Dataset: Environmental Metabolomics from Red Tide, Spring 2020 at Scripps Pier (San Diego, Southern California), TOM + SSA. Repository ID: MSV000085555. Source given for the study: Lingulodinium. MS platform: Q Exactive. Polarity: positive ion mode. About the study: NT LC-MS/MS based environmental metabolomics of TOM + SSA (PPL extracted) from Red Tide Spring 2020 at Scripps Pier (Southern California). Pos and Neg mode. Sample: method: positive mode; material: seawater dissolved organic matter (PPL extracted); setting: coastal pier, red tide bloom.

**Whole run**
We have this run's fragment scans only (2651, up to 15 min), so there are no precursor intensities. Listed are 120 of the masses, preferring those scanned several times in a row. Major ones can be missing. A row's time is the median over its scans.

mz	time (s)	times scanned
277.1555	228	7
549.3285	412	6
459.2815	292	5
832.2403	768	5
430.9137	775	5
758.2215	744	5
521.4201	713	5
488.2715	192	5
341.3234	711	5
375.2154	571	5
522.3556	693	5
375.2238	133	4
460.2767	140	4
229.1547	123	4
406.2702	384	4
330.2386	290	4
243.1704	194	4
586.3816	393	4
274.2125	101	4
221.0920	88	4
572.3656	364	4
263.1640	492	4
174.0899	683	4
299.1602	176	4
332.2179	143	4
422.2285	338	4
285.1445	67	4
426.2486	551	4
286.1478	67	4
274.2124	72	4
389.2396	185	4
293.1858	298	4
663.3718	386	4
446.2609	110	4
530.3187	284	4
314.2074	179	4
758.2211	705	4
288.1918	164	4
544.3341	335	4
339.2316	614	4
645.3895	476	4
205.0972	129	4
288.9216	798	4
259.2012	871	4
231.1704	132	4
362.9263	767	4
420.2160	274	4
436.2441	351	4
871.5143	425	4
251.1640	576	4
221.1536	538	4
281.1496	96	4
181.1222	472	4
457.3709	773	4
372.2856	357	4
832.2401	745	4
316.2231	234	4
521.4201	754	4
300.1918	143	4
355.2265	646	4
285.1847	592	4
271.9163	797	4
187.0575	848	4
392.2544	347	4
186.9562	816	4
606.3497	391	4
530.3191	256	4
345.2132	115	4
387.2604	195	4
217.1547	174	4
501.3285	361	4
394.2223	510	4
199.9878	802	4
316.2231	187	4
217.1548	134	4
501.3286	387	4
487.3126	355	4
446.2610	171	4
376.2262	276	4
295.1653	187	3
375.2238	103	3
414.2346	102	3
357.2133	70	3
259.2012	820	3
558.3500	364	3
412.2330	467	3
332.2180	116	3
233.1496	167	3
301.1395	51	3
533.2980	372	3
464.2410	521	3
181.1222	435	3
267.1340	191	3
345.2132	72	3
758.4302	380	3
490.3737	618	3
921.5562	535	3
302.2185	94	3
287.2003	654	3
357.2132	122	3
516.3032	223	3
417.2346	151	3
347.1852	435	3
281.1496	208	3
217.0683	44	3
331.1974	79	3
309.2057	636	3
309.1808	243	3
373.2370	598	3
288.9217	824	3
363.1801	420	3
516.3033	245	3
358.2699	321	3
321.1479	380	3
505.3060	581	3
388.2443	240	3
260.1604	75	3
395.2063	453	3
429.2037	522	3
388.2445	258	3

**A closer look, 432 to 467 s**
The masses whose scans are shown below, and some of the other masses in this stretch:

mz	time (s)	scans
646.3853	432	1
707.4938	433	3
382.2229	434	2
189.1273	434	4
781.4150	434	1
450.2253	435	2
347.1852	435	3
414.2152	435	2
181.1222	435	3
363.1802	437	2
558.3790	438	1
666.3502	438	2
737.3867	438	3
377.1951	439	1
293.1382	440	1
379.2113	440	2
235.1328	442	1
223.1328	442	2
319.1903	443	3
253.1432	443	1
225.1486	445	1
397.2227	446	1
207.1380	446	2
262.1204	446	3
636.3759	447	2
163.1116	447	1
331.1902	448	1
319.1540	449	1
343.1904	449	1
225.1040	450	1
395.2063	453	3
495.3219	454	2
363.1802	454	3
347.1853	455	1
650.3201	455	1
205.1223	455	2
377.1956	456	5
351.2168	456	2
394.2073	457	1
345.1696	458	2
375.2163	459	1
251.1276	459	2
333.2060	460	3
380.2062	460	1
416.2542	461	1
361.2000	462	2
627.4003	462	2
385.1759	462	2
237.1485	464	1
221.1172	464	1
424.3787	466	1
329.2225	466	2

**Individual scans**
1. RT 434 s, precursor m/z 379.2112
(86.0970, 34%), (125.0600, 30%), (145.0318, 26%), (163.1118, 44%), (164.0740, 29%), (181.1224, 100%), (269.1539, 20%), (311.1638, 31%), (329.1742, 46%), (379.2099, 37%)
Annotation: By mass alone: 163.1118 C11H15O+, 125.0600 C7H9O2+, 86.0970 C5H12N+.

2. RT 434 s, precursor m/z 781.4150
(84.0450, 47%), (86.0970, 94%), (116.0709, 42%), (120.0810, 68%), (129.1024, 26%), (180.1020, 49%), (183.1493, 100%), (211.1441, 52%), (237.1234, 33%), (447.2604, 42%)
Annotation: By mass alone: 116.0709 C5H10NO2+, 86.0970 C5H12N+.

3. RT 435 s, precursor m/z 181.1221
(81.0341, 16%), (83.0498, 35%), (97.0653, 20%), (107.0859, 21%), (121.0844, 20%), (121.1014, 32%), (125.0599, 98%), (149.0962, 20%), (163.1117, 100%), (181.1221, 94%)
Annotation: Ion formula C11H17O2+; adduct and structure open.
Peak assignments: m/z 81.0341 C5H5O+; m/z 83.0498 C5H7O+ (loss of C6H10O); m/z 97.0653 C6H9O+ (loss of C5H8O); m/z 107.0859 C8H11+ (loss of C3H6O2); m/z 121.1014 C9H13+ (loss of C2H4O2); m/z 125.0599 C7H9O2+ (loss of C4H8); m/z 149.0962 C10H13O+ (loss of CH4O); m/z 163.1117 C11H15O+ (loss of H2O); m/z 181.1221 C11H17O2+ (precursor)

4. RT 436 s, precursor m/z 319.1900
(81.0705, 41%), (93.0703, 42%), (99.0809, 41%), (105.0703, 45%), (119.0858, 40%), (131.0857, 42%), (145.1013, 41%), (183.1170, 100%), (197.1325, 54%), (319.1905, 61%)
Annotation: Likely formula C19H26O4 ([M+H]+, ion C19H27O4+).
Peak assignments: m/z 81.0705 C6H9+; m/z 93.0703 C7H9+; m/z 99.0809 C6H11O+; m/z 105.0703 C8H9+; m/z 119.0858 C9H11+; m/z 131.0857 C10H11+; m/z 145.1013 C11H13+; m/z 183.1170 C14H15+; m/z 197.1325 C15H17+; m/z 319.1905 C19H27O4+ (precursor)

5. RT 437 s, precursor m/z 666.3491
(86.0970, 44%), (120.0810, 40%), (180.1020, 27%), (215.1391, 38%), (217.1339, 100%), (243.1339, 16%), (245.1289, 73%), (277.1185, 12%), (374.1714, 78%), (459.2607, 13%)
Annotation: By mass alone: 86.0970 C5H12N+.

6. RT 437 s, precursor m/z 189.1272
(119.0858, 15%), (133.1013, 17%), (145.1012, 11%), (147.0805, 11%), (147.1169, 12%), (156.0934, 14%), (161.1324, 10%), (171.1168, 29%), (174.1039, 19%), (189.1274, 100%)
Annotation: Ion formula C13H17O+; adduct and structure open.
Peak assignments: m/z 119.0858 C9H11+ (loss of C4H6O); m/z 133.1013 C10H13+ (loss of C3H4O); m/z 145.1012 C11H13+ (loss of C2H4O); m/z 147.0805 C10H11O+ (loss of C3H6); m/z 147.1169 C11H15+ (loss of C2H2O); m/z 156.0934 C12H12+•; m/z 161.1324 C12H17+ (loss of CO); m/z 171.1168 C13H15+ (loss of H2O); m/z 174.1039 C12H14O+•; m/z 189.1274 C13H17O+ (precursor)

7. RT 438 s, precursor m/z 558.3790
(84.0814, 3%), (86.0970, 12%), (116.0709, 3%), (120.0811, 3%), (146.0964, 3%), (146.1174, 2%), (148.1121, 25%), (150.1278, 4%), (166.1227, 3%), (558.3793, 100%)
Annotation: Best ion formula, uncertain: C33H52NO6+.
Peak assignments: m/z 84.0814 C5H10N+; m/z 86.0970 C5H12N+; m/z 116.0709 C5H10NO2+; m/z 146.0964 C10H12N+; m/z 146.1174 C7H16NO2+; m/z 148.1121 C10H14N+; m/z 150.1278 C10H16N+; m/z 166.1227 C10H16NO+; m/z 558.3793 C33H52NO6+ (precursor)

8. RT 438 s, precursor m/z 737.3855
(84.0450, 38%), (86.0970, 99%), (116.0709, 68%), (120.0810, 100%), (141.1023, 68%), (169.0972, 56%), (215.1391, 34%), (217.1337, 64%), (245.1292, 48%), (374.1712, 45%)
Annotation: Likely formula C38H52N6O9 ([M+H]+, ion C38H53N6O9+).
Peak assignments: m/z 84.0450 C4H6NO+; m/z 86.0970 C5H12N+; m/z 116.0709 C5H10NO2+; m/z 141.1023 C7H13N2O+; m/z 169.0972 C8H13N2O2+; m/z 215.1391 C10H19N2O3+; m/z 217.1337 C13H17N2O+; m/z 245.1292 C14H17N2O2+; m/z 374.1712 C19H24N3O5+

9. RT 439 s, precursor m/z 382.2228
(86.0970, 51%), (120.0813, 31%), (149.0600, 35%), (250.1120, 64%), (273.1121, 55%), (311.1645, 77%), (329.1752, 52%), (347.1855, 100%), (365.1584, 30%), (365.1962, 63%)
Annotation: Ion formula C20H32NO6+; adduct and structure open.
Peak assignments: m/z 149.0600 C9H9O2+; m/z 311.1645 C20H23O3+; m/z 329.1752 C20H25O4+ (loss of 2 H2O + NH3); m/z 347.1855 C20H27O5+ (loss of H2O + NH3); m/z 365.1962 C20H29O6+ (loss of NH3)

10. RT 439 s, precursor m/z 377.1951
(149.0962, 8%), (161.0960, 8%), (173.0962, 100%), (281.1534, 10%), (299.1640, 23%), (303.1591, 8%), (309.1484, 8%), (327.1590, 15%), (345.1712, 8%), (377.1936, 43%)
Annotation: Ion formula C21H29O6+; adduct and structure open.
Peak assignments: m/z 149.0962 C10H13O+; m/z 161.0960 C11H13O+; m/z 173.0962 C12H13O+; m/z 281.1534 C19H21O2+; m/z 299.1640 C19H23O3+ (loss of C2H6O3); m/z 303.1591 C18H23O4+ (loss of C3H6O2); m/z 309.1484 C20H21O3+; m/z 327.1590 C20H23O4+; m/z 377.1936 C21H29O6+ (precursor)

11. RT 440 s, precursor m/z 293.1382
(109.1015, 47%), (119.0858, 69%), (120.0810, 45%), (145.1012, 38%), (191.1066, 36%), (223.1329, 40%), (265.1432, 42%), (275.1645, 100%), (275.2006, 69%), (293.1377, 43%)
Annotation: Precursor loses CO to 265.1432. By mass alone: 145.1012 C11H13+, 119.0858 C9H11+, 109.1015 C8H13+.

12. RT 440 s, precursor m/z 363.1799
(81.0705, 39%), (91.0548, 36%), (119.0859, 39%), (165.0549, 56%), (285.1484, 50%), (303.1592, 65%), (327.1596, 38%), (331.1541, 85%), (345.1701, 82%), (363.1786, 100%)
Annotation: Formula only (level 4): C20H26O6, [M+H]+.
Peak assignments: m/z 81.0705 C6H9+; m/z 91.0548 C7H7+; m/z 119.0859 C9H11+; m/z 165.0549 C9H9O3+; m/z 285.1484 C18H21O3+ (loss of C2H6O3); m/z 303.1592 C18H23O4+ (loss of C2H4O2); m/z 327.1596 C20H23O4+ (loss of 2 H2O); m/z 331.1541 C19H23O5+ (loss of CH4O); m/z 345.1701 C20H25O5+ (loss of H2O); m/z 363.1786 C20H27O6+ (precursor)

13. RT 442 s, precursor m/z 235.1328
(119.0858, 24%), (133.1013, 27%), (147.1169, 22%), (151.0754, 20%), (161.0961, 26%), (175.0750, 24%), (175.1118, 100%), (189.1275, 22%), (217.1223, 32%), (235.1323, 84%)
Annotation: Ion formula C14H19O3+; adduct and structure open.
Peak assignments: m/z 119.0858 C9H11+; m/z 133.1013 C10H13+; m/z 147.1169 C11H15+ (loss of C3H4O3); m/z 151.0754 C9H11O2+ (loss of C5H8O); m/z 161.0961 C11H13O+ (loss of C3H6O2); m/z 175.0750 C11H11O2+ (loss of C3H8O); m/z 175.1118 C12H15O+ (loss of C2H4O2); m/z 189.1275 C13H17O+ (loss of CH2O2); m/z 217.1223 C14H17O2+ (loss of H2O); m/z 235.1323 C14H19O3+ (precursor)

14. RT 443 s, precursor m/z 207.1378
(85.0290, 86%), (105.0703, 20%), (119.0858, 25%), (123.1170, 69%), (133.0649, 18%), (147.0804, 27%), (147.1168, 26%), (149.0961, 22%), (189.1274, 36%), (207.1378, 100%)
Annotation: Ion formula C13H19O2+; adduct and structure open.
Peak assignments: m/z 85.0290 C4H5O2+; m/z 105.0703 C8H9+; m/z 119.0858 C9H11+ (loss of C4H8O2); m/z 123.1170 C9H15+ (loss of C4H4O2); m/z 133.0649 C9H9O+ (loss of C4H10O); m/z 147.0804 C10H11O+ (loss of C3H8O); m/z 147.1168 C11H15+ (loss of C2H4O2); m/z 149.0961 C10H13O+ (loss of C3H6O); m/z 189.1274 C13H17O+ (loss of H2O); m/z 207.1378 C13H19O2+ (precursor)

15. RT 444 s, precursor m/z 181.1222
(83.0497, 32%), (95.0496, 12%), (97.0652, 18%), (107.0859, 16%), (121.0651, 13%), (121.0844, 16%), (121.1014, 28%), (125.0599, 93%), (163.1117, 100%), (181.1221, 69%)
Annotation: Ion formula C11H17O2+; adduct and structure open.
Peak assignments: m/z 83.0497 C5H7O+ (loss of C6H10O); m/z 95.0496 C6H7O+ (loss of C5H10O); m/z 97.0652 C6H9O+ (loss of C5H8O); m/z 107.0859 C8H11+ (loss of C3H6O2); m/z 121.0651 C8H9O+ (loss of C3H8O); m/z 121.1014 C9H13+ (loss of C2H4O2); m/z 125.0599 C7H9O2+ (loss of C4H8); m/z 163.1117 C11H15O+ (loss of H2O); m/z 181.1221 C11H17O2+ (precursor)

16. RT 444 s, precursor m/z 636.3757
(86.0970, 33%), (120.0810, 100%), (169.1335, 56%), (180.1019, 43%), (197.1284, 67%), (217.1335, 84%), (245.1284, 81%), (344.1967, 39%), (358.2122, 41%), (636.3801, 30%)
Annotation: Likely formula C35H49N5O6 ([M+H]+, ion C35H50N5O6+).
Peak assignments: m/z 86.0970 C5H12N+; m/z 169.1335 C9H17N2O+; m/z 180.1019 C10H14NO2+; m/z 197.1284 C10H17N2O2+; m/z 217.1335 C13H17N2O+; m/z 245.1284 C14H17N2O2+; m/z 344.1967 C19H26N3O3+; m/z 358.2122 C20H28N3O3+; m/z 636.3801 C35H50N5O6+ (precursor)

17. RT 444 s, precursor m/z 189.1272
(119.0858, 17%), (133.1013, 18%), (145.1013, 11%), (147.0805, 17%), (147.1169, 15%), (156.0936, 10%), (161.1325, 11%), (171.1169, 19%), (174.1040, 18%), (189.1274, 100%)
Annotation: Ion formula C13H17O+; adduct and structure open.
Peak assignments: m/z 119.0858 C9H11+ (loss of C4H6O); m/z 133.1013 C10H13+ (loss of C3H4O); m/z 145.1013 C11H13+ (loss of C2H4O); m/z 147.0805 C10H11O+ (loss of C3H6); m/z 147.1169 C11H15+ (loss of C2H2O); m/z 156.0936 C12H12+•; m/z 161.1325 C12H17+ (loss of CO); m/z 171.1169 C13H15+ (loss of H2O); m/z 174.1040 C12H14O+•; m/z 189.1274 C13H17O+ (precursor)

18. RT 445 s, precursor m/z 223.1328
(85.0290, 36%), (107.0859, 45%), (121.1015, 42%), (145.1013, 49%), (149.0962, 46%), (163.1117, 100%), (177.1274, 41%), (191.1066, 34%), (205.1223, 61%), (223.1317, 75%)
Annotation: Ion formula C13H19O3+; adduct and structure open.
Peak assignments: m/z 85.0290 C4H5O2+; m/z 107.0859 C8H11+; m/z 121.1015 C9H13+; m/z 145.1013 C11H13+ (loss of C2H6O3); m/z 149.0962 C10H13O+ (loss of C3H6O2); m/z 163.1117 C11H15O+ (loss of C2H4O2); m/z 177.1274 C12H17O+ (loss of CH2O2); m/z 191.1066 C12H15O2+ (loss of CH4O); m/z 205.1223 C13H17O2+ (loss of H2O); m/z 223.1317 C13H19O3+ (precursor)

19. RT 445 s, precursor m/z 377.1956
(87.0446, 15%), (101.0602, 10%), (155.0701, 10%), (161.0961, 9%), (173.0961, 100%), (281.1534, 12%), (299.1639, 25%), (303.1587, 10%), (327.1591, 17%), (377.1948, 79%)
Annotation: Ion formula C21H29O6+; adduct and structure open.
Peak assignments: m/z 87.0446 C4H7O2+; m/z 101.0602 C5H9O2+; m/z 155.0701 C8H11O3+; m/z 161.0961 C11H13O+; m/z 173.0961 C12H13O+; m/z 281.1534 C19H21O2+; m/z 299.1639 C19H23O3+ (loss of C2H6O3); m/z 303.1587 C18H23O4+ (loss of C3H6O2); m/z 327.1591 C20H23O4+; m/z 377.1948 C21H29O6+ (precursor)

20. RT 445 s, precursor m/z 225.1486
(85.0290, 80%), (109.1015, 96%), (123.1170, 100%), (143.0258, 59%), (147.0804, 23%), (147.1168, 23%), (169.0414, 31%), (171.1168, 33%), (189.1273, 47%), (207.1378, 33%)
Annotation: Ion formula C13H21O3+; adduct and structure open.
Peak assignments: m/z 85.0290 C4H5O2+; m/z 109.1015 C8H13+; m/z 123.1170 C9H15+; m/z 147.0804 C10H11O+; m/z 147.1168 C11H15+ (loss of C2H6O3); m/z 171.1168 C13H15+ (loss of 3 H2O); m/z 189.1273 C13H17O+ (loss of 2 H2O); m/z 207.1378 C13H19O2+ (loss of H2O)

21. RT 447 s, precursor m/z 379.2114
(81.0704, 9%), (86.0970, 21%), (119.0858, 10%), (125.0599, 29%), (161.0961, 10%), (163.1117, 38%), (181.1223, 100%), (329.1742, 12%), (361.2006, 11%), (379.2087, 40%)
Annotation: Formula only (level 4): C21H30O6, [M+H]+.
Peak assignments: m/z 81.0704 C6H9+; m/z 119.0858 C9H11+; m/z 125.0599 C7H9O2+; m/z 161.0961 C11H13O+; m/z 163.1117 C11H15O+; m/z 181.1223 C11H17O2+; m/z 329.1742 C20H25O4+; m/z 361.2006 C21H29O5+ (loss of H2O); m/z 379.2087 C21H31O6+ (precursor)

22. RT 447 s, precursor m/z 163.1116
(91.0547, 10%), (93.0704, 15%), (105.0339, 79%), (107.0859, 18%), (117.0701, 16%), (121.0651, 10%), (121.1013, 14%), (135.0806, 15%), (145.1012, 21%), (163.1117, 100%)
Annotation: Ion formula C11H15O+; adduct and structure open.
Peak assignments: m/z 91.0547 C7H7+ (loss of C4H8O); m/z 93.0704 C7H9+ (loss of C4H6O); m/z 105.0339 C7H5O+ (loss of C4H10); m/z 107.0859 C8H11+ (loss of C3H4O); m/z 117.0701 C9H9+ (loss of C2H6O); m/z 121.0651 C8H9O+ (loss of C3H6); m/z 121.1013 C9H13+ (loss of C2H2O); m/z 135.0806 C9H11O+ (loss of C2H4); m/z 145.1012 C11H13+ (loss of H2O); m/z 163.1117 C11H15O+ (precursor)

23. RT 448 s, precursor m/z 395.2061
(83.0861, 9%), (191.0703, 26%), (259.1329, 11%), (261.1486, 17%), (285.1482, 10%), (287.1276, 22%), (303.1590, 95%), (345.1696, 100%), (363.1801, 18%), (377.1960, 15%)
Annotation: Likely formula C21H30O7 ([M+H]+, ion C21H31O7+).
Peak assignments: m/z 83.0861 C6H11+; m/z 191.0703 C11H11O3+; m/z 259.1329 C16H19O3+; m/z 261.1486 C16H21O3+; m/z 285.1482 C18H21O3+; m/z 303.1590 C18H23O4+ (loss of C3H8O3); m/z 345.1696 C20H25O5+; m/z 363.1801 C20H27O6+ (loss of CH4O); m/z 377.1960 C21H29O6+ (loss of H2O)

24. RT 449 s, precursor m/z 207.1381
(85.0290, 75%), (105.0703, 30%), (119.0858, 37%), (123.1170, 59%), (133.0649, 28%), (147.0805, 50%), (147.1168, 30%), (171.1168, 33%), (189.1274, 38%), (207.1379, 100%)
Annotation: Ion formula C13H19O2+; adduct and structure open.
Peak assignments: m/z 85.0290 C4H5O2+; m/z 105.0703 C8H9+; m/z 119.0858 C9H11+ (loss of C4H8O2); m/z 123.1170 C9H15+ (loss of C4H4O2); m/z 133.0649 C9H9O+ (loss of C4H10O); m/z 147.0805 C10H11O+ (loss of C3H8O); m/z 147.1168 C11H15+ (loss of C2H4O2); m/z 171.1168 C13H15+ (loss of 2 H2O); m/z 189.1274 C13H17O+ (loss of H2O); m/z 207.1379 C13H19O2+ (precursor)

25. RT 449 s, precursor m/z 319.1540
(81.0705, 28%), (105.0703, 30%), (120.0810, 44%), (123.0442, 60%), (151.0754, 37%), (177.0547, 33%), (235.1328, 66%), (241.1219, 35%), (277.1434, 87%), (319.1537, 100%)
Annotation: Ion C18H23O5+; neutral C18H22O5, RDBE 8; structure open.
Peak assignments: m/z 81.0705 C6H9+; m/z 105.0703 C8H9+; m/z 123.0442 C7H7O2+; m/z 151.0754 C9H11O2+; m/z 177.0547 C10H9O3+; m/z 235.1328 C14H19O3+ (loss of C4H4O2); m/z 241.1219 C16H17O2+ (loss of C2H6O3); m/z 277.1434 C16H21O4+ (loss of C2H2O); m/z 319.1537 C18H23O5+ (precursor)

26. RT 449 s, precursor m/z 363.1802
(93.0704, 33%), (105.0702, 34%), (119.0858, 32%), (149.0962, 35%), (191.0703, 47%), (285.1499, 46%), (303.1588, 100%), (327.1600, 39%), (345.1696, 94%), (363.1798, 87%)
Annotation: Ion formula C20H27O6+; adduct and structure open.
Peak assignments: m/z 93.0704 C7H9+; m/z 105.0702 C8H9+; m/z 119.0858 C9H11+; m/z 149.0962 C10H13O+; m/z 191.0703 C11H11O3+; m/z 303.1588 C18H23O4+ (loss of C2H4O2); m/z 327.1600 C20H23O4+ (loss of 2 H2O); m/z 345.1696 C20H25O5+ (loss of H2O); m/z 363.1798 C20H27O6+ (precursor)

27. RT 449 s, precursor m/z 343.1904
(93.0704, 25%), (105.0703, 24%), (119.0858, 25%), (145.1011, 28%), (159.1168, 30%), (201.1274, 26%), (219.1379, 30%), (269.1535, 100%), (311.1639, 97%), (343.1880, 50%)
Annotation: Level 4: C21H27O4+.
Peak assignments: m/z 93.0704 C7H9+; m/z 105.0703 C8H9+; m/z 119.0858 C9H11+; m/z 145.1011 C11H13+; m/z 159.1168 C12H15+; m/z 201.1274 C14H17O+; m/z 219.1379 C14H19O2+; m/z 269.1535 C18H21O2+ (loss of C3H6O2); m/z 311.1639 C20H23O3+ (loss of CH4O); m/z 343.1880 C21H27O4+ (precursor)

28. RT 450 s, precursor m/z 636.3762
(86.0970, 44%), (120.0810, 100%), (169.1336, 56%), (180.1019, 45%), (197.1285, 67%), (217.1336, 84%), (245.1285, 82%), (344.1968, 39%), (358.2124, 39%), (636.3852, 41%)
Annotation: Likely formula C35H49N5O6 ([M+H]+, ion C35H50N5O6+). Class: Polypeptides.
Peak assignments: m/z 86.0970 C5H12N+; m/z 169.1336 C9H17N2O+; m/z 180.1019 C10H14NO2+; m/z 197.1285 C10H17N2O2+; m/z 217.1336 C13H17N2O+; m/z 245.1285 C14H17N2O2+; m/z 344.1968 C19H26N3O3+; m/z 358.2124 C20H28N3O3+

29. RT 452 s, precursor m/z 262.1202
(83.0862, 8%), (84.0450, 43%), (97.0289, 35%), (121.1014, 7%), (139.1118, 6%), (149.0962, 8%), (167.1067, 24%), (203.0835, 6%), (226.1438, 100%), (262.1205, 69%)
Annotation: Precursor loses HCl to 226.1438. By mass alone: 149.0962 C10H13O+, 139.1118 C9H15O+, 121.1014 C9H13+, 97.0289 C5H5O2+.

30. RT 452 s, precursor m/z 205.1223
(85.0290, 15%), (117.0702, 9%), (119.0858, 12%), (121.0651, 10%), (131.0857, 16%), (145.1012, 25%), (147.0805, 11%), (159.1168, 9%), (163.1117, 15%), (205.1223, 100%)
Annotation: Ion formula C13H17O2+; adduct and structure open.
Peak assignments: m/z 85.0290 C4H5O2+; m/z 117.0702 C9H9+ (loss of C4H8O2); m/z 119.0858 C9H11+ (loss of C4H6O2); m/z 121.0651 C8H9O+ (loss of C5H8O); m/z 131.0857 C10H11+ (loss of C3H6O2); m/z 145.1012 C11H13+ (loss of C2H4O2); m/z 147.0805 C10H11O+ (loss of C3H6O); m/z 159.1168 C12H15+ (loss of CH2O2); m/z 163.1117 C11H15O+ (loss of C2H2O); m/z 205.1223 C13H17O2+ (precursor)

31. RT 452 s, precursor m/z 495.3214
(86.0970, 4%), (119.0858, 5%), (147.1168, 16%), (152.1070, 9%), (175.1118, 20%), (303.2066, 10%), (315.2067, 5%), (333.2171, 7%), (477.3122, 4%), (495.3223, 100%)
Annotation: Ion formula C30H43N2O4+; adduct and structure open.
Peak assignments: m/z 86.0970 C5H12N+; m/z 119.0858 C9H11+; m/z 147.1168 C11H15+; m/z 152.1070 C9H14NO+; m/z 175.1118 C12H15O+; m/z 303.2066 C18H27N2O2+; m/z 315.2067 C19H27N2O2+; m/z 333.2171 C19H29N2O3+; m/z 477.3122 C30H41N2O3+ (loss of H2O); m/z 495.3223 C30H43N2O4+ (precursor)

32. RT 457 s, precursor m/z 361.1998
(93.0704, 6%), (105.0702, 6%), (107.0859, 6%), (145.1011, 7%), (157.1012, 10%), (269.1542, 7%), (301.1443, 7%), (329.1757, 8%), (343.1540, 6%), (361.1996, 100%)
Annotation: Ion formula C21H29O5+; adduct and structure open.
Peak assignments: m/z 93.0704 C7H9+; m/z 105.0702 C8H9+; m/z 107.0859 C8H11+; m/z 145.1011 C11H13+; m/z 157.1012 C12H13+; m/z 269.1542 C18H21O2+ (loss of C3H8O3); m/z 301.1443 C18H21O4+ (loss of C3H8O); m/z 329.1757 C20H25O4+ (loss of CH4O); m/z 361.1996 C21H29O5+ (precursor)

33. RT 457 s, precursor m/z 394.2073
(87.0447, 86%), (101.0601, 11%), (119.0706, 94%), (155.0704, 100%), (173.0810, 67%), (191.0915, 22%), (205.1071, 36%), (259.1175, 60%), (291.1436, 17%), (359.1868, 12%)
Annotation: Likely formula C17H28O9 ([M+NH4]+, ion C17H32NO9+). Class: Carboxylic acids and derivatives.
Peak assignments: m/z 87.0447 C4H7O2+; m/z 101.0601 C5H9O2+; m/z 119.0706 C5H11O3+; m/z 155.0704 C8H11O3+; m/z 173.0810 C8H13O4+; m/z 191.0915 C8H15O5+; m/z 205.1071 C9H17O5+; m/z 259.1175 C12H19O6+; m/z 291.1436 C13H23O7+

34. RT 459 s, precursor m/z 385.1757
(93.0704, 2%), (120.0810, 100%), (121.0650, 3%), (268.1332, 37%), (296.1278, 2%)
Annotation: Likely formula C21H24N2O5 ([M+H]+, ion C21H25N2O5+).
Peak assignments: m/z 268.1332 C17H18NO2+

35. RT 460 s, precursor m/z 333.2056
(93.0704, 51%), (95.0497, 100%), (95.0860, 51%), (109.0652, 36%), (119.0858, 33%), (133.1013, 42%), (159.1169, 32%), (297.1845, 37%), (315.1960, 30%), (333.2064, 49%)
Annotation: Likely formula C20H28O4 ([M+H]+, ion C20H29O4+).
Peak assignments: m/z 93.0704 C7H9+; m/z 95.0497 C6H7O+; m/z 95.0860 C7H11+; m/z 109.0652 C7H9O+; m/z 119.0858 C9H11+; m/z 133.1013 C10H13+; m/z 159.1169 C12H15+; m/z 297.1845 C20H25O2+ (loss of 2 H2O); m/z 315.1960 C20H27O3+ (loss of H2O); m/z 333.2064 C20H29O4+ (precursor)

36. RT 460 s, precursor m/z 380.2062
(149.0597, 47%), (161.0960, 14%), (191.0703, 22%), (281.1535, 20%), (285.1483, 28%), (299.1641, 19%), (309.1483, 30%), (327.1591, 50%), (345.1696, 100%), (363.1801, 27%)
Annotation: Likely formula C20H26O6 ([M+NH4]+, ion C20H30NO6+).
Peak assignments: m/z 149.0597 C9H9O2+; m/z 161.0960 C11H13O+; m/z 191.0703 C11H11O3+; m/z 281.1535 C19H21O2+; m/z 285.1483 C18H21O3+; m/z 299.1641 C19H23O3+; m/z 309.1483 C20H21O3+; m/z 327.1591 C20H23O4+ (loss of 2 H2O + NH3); m/z 345.1696 C20H25O5+ (loss of H2O + NH3); m/z 363.1801 C20H27O6+ (loss of NH3)

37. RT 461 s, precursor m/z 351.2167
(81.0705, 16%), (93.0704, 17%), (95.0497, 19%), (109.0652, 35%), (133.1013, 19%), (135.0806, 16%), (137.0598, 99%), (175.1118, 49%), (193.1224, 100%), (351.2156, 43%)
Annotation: Ion formula C20H31O5+; adduct and structure open.
Peak assignments: m/z 81.0705 C6H9+; m/z 93.0704 C7H9+; m/z 95.0497 C6H7O+; m/z 109.0652 C7H9O+; m/z 133.1013 C10H13+; m/z 135.0806 C9H11O+; m/z 137.0598 C8H9O2+; m/z 175.1118 C12H15O+; m/z 193.1224 C12H17O2+; m/z 351.2156 C20H31O5+ (precursor)

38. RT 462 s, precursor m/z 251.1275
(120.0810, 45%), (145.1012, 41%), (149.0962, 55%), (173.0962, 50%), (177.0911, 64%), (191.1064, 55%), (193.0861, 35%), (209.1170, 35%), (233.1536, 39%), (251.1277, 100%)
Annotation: C14H19O4+ fits the precursor's mass; [M+H]+ of C14H18O4. Structure not assigned.
Peak assignments: m/z 145.1012 C11H13+; m/z 149.0962 C10H13O+; m/z 173.0962 C12H13O+ (loss of C2H6O3); m/z 177.0911 C11H13O2+ (loss of C3H6O2); m/z 191.1064 C12H15O2+ (loss of C2H4O2); m/z 193.0861 C11H13O3+ (loss of C3H6O); m/z 209.1170 C12H17O3+ (loss of C2H2O); m/z 251.1277 C14H19O4+ (precursor)

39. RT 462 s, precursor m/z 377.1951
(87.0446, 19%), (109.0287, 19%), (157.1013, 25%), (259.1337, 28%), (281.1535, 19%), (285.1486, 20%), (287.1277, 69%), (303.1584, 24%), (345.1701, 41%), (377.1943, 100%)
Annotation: Ion formula C21H29O6+; adduct and structure open.
Peak assignments: m/z 87.0446 C4H7O2+; m/z 109.0287 C6H5O2+; m/z 157.1013 C12H13+; m/z 259.1337 C16H19O3+; m/z 281.1535 C19H21O2+; m/z 285.1486 C18H21O3+ (loss of C3H8O3); m/z 287.1277 C17H19O4+ (loss of C4H10O2); m/z 303.1584 C18H23O4+ (loss of C3H6O2); m/z 345.1701 C20H25O5+ (loss of CH4O); m/z 377.1943 C21H29O6+ (precursor)

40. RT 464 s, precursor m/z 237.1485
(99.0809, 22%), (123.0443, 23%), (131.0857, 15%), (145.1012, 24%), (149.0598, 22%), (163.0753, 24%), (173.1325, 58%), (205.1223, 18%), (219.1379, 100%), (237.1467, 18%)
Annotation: Likely formula C14H20O3 ([M+H]+, ion C14H21O3+).
Peak assignments: m/z 99.0809 C6H11O+; m/z 123.0443 C7H7O2+; m/z 131.0857 C10H11+; m/z 145.1012 C11H13+ (loss of C3H8O3); m/z 149.0598 C9H9O2+ (loss of C5H12O); m/z 163.0753 C10H11O2+ (loss of C4H10O); m/z 173.1325 C13H17+ (loss of CH2O2 + H2O); m/z 205.1223 C13H17O2+ (loss of CH4O); m/z 219.1379 C14H19O2+ (loss of H2O); m/z 237.1467 C14H21O3+ (precursor)

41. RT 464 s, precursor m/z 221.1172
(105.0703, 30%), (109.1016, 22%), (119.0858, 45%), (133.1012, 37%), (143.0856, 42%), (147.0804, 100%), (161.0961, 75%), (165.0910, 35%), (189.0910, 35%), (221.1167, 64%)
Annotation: Ion formula C13H17O3+; adduct and structure open.
Peak assignments: m/z 105.0703 C8H9+; m/z 109.1016 C8H13+; m/z 119.0858 C9H11+; m/z 133.1012 C10H13+ (loss of C3H4O3); m/z 143.0856 C11H11+ (loss of C2H6O3); m/z 147.0804 C10H11O+ (loss of C3H6O2); m/z 161.0961 C11H13O+ (loss of C2H4O2); m/z 165.0910 C10H13O2+ (loss of C3H4O); m/z 189.0910 C12H13O2+ (loss of CH4O); m/z 221.1167 C13H17O3+ (precursor)

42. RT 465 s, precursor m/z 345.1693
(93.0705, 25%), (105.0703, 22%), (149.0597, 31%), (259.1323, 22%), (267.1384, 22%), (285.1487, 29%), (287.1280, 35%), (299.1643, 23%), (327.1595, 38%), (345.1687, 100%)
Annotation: Comes out with scan 36, and together they fit one molecule, C20H26O6, as [M+NH4]+ there and [M+H-H2O]+ here. So this ion is probably C20H25O5+.
Peak assignments: m/z 93.0705 C7H9+; m/z 105.0703 C8H9+; m/z 149.0597 C9H9O2+; m/z 259.1323 C16H19O3+ (loss of C4H6O2); m/z 267.1384 C18H19O2+ (loss of C2H6O3); m/z 285.1487 C18H21O3+ (loss of C2H4O2); m/z 287.1280 C17H19O4+ (loss of C3H6O); m/z 299.1643 C19H23O3+ (loss of CH2O2); m/z 327.1595 C20H23O4+ (loss of H2O); m/z 345.1687 C20H25O5+ (precursor)

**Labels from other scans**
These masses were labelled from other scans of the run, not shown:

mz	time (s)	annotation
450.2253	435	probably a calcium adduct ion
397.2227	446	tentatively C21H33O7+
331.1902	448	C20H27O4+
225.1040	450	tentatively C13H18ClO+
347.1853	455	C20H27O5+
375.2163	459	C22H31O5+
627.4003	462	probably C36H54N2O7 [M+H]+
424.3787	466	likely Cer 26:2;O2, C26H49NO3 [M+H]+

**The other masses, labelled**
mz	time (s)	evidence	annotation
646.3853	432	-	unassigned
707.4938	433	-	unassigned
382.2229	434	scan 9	C20H32NO6+
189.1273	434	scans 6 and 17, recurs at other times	C13H17O+ (perhaps background, or a peak's tail)
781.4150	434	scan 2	unassigned
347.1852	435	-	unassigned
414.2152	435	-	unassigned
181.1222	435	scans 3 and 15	C11H17O2+
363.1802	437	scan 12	probably C20H26O6 [M+H]+
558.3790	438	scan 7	tentatively C33H52NO6+
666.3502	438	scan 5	unassigned
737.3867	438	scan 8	probably C38H52N6O9 [M+H]+
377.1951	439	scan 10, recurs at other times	C21H29O6+ (perhaps background, or a peak's tail)
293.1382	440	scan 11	unassigned
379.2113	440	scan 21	probably C21H30O6 [M+H]+
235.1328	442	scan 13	C14H19O3+
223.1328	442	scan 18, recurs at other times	C13H19O3+ (perhaps background, or a peak's tail)
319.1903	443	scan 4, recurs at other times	probably C19H26O4 [M+H]+ (perhaps background, or a peak's tail)
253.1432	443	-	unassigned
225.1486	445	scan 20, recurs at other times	C13H21O3+ (perhaps background, or a peak's tail)
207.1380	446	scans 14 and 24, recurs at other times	C13H19O2+ (perhaps background, or a peak's tail)
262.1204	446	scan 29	unassigned
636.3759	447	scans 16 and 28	probably C35H49N5O6 [M+H]+
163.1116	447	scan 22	C11H15O+
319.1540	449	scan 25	C18H23O5+
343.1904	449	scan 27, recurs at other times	C21H27O4+ (perhaps background, or a peak's tail)
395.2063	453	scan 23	probably C21H30O7 [M+H]+
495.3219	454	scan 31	C30H43N2O4+
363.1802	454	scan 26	C20H27O6+
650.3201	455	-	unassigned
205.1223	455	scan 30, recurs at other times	C13H17O2+ (perhaps background, or a peak's tail)
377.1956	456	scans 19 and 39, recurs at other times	C21H29O6+ (perhaps background, or a peak's tail)
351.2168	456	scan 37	C20H31O5+
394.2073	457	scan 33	probably C17H28O9 [M+NH4]+
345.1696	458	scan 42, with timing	probably [M+H-H2O]+ of the molecule that gives 380.2062 (C20H26O6)
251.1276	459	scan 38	probably C14H18O4 [M+H]+
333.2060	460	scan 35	probably C20H28O4 [M+H]+
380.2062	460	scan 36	probably C20H26O6 [M+NH4]+
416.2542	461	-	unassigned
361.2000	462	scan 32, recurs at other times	C21H29O5+ (perhaps background, or a peak's tail)
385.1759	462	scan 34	probably C21H24N2O5 [M+H]+
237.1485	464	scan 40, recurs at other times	probably C14H20O3 [M+H]+ (perhaps background, or a peak's tail)
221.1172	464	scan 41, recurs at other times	C13H17O3+ (perhaps background, or a peak's tail)
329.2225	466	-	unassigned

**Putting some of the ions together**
- At 460 s, 2 masses probably come from one molecule, C20H26O6: 380.2062 [M+NH4]+ and 345.1696 [M+H-H2O]+.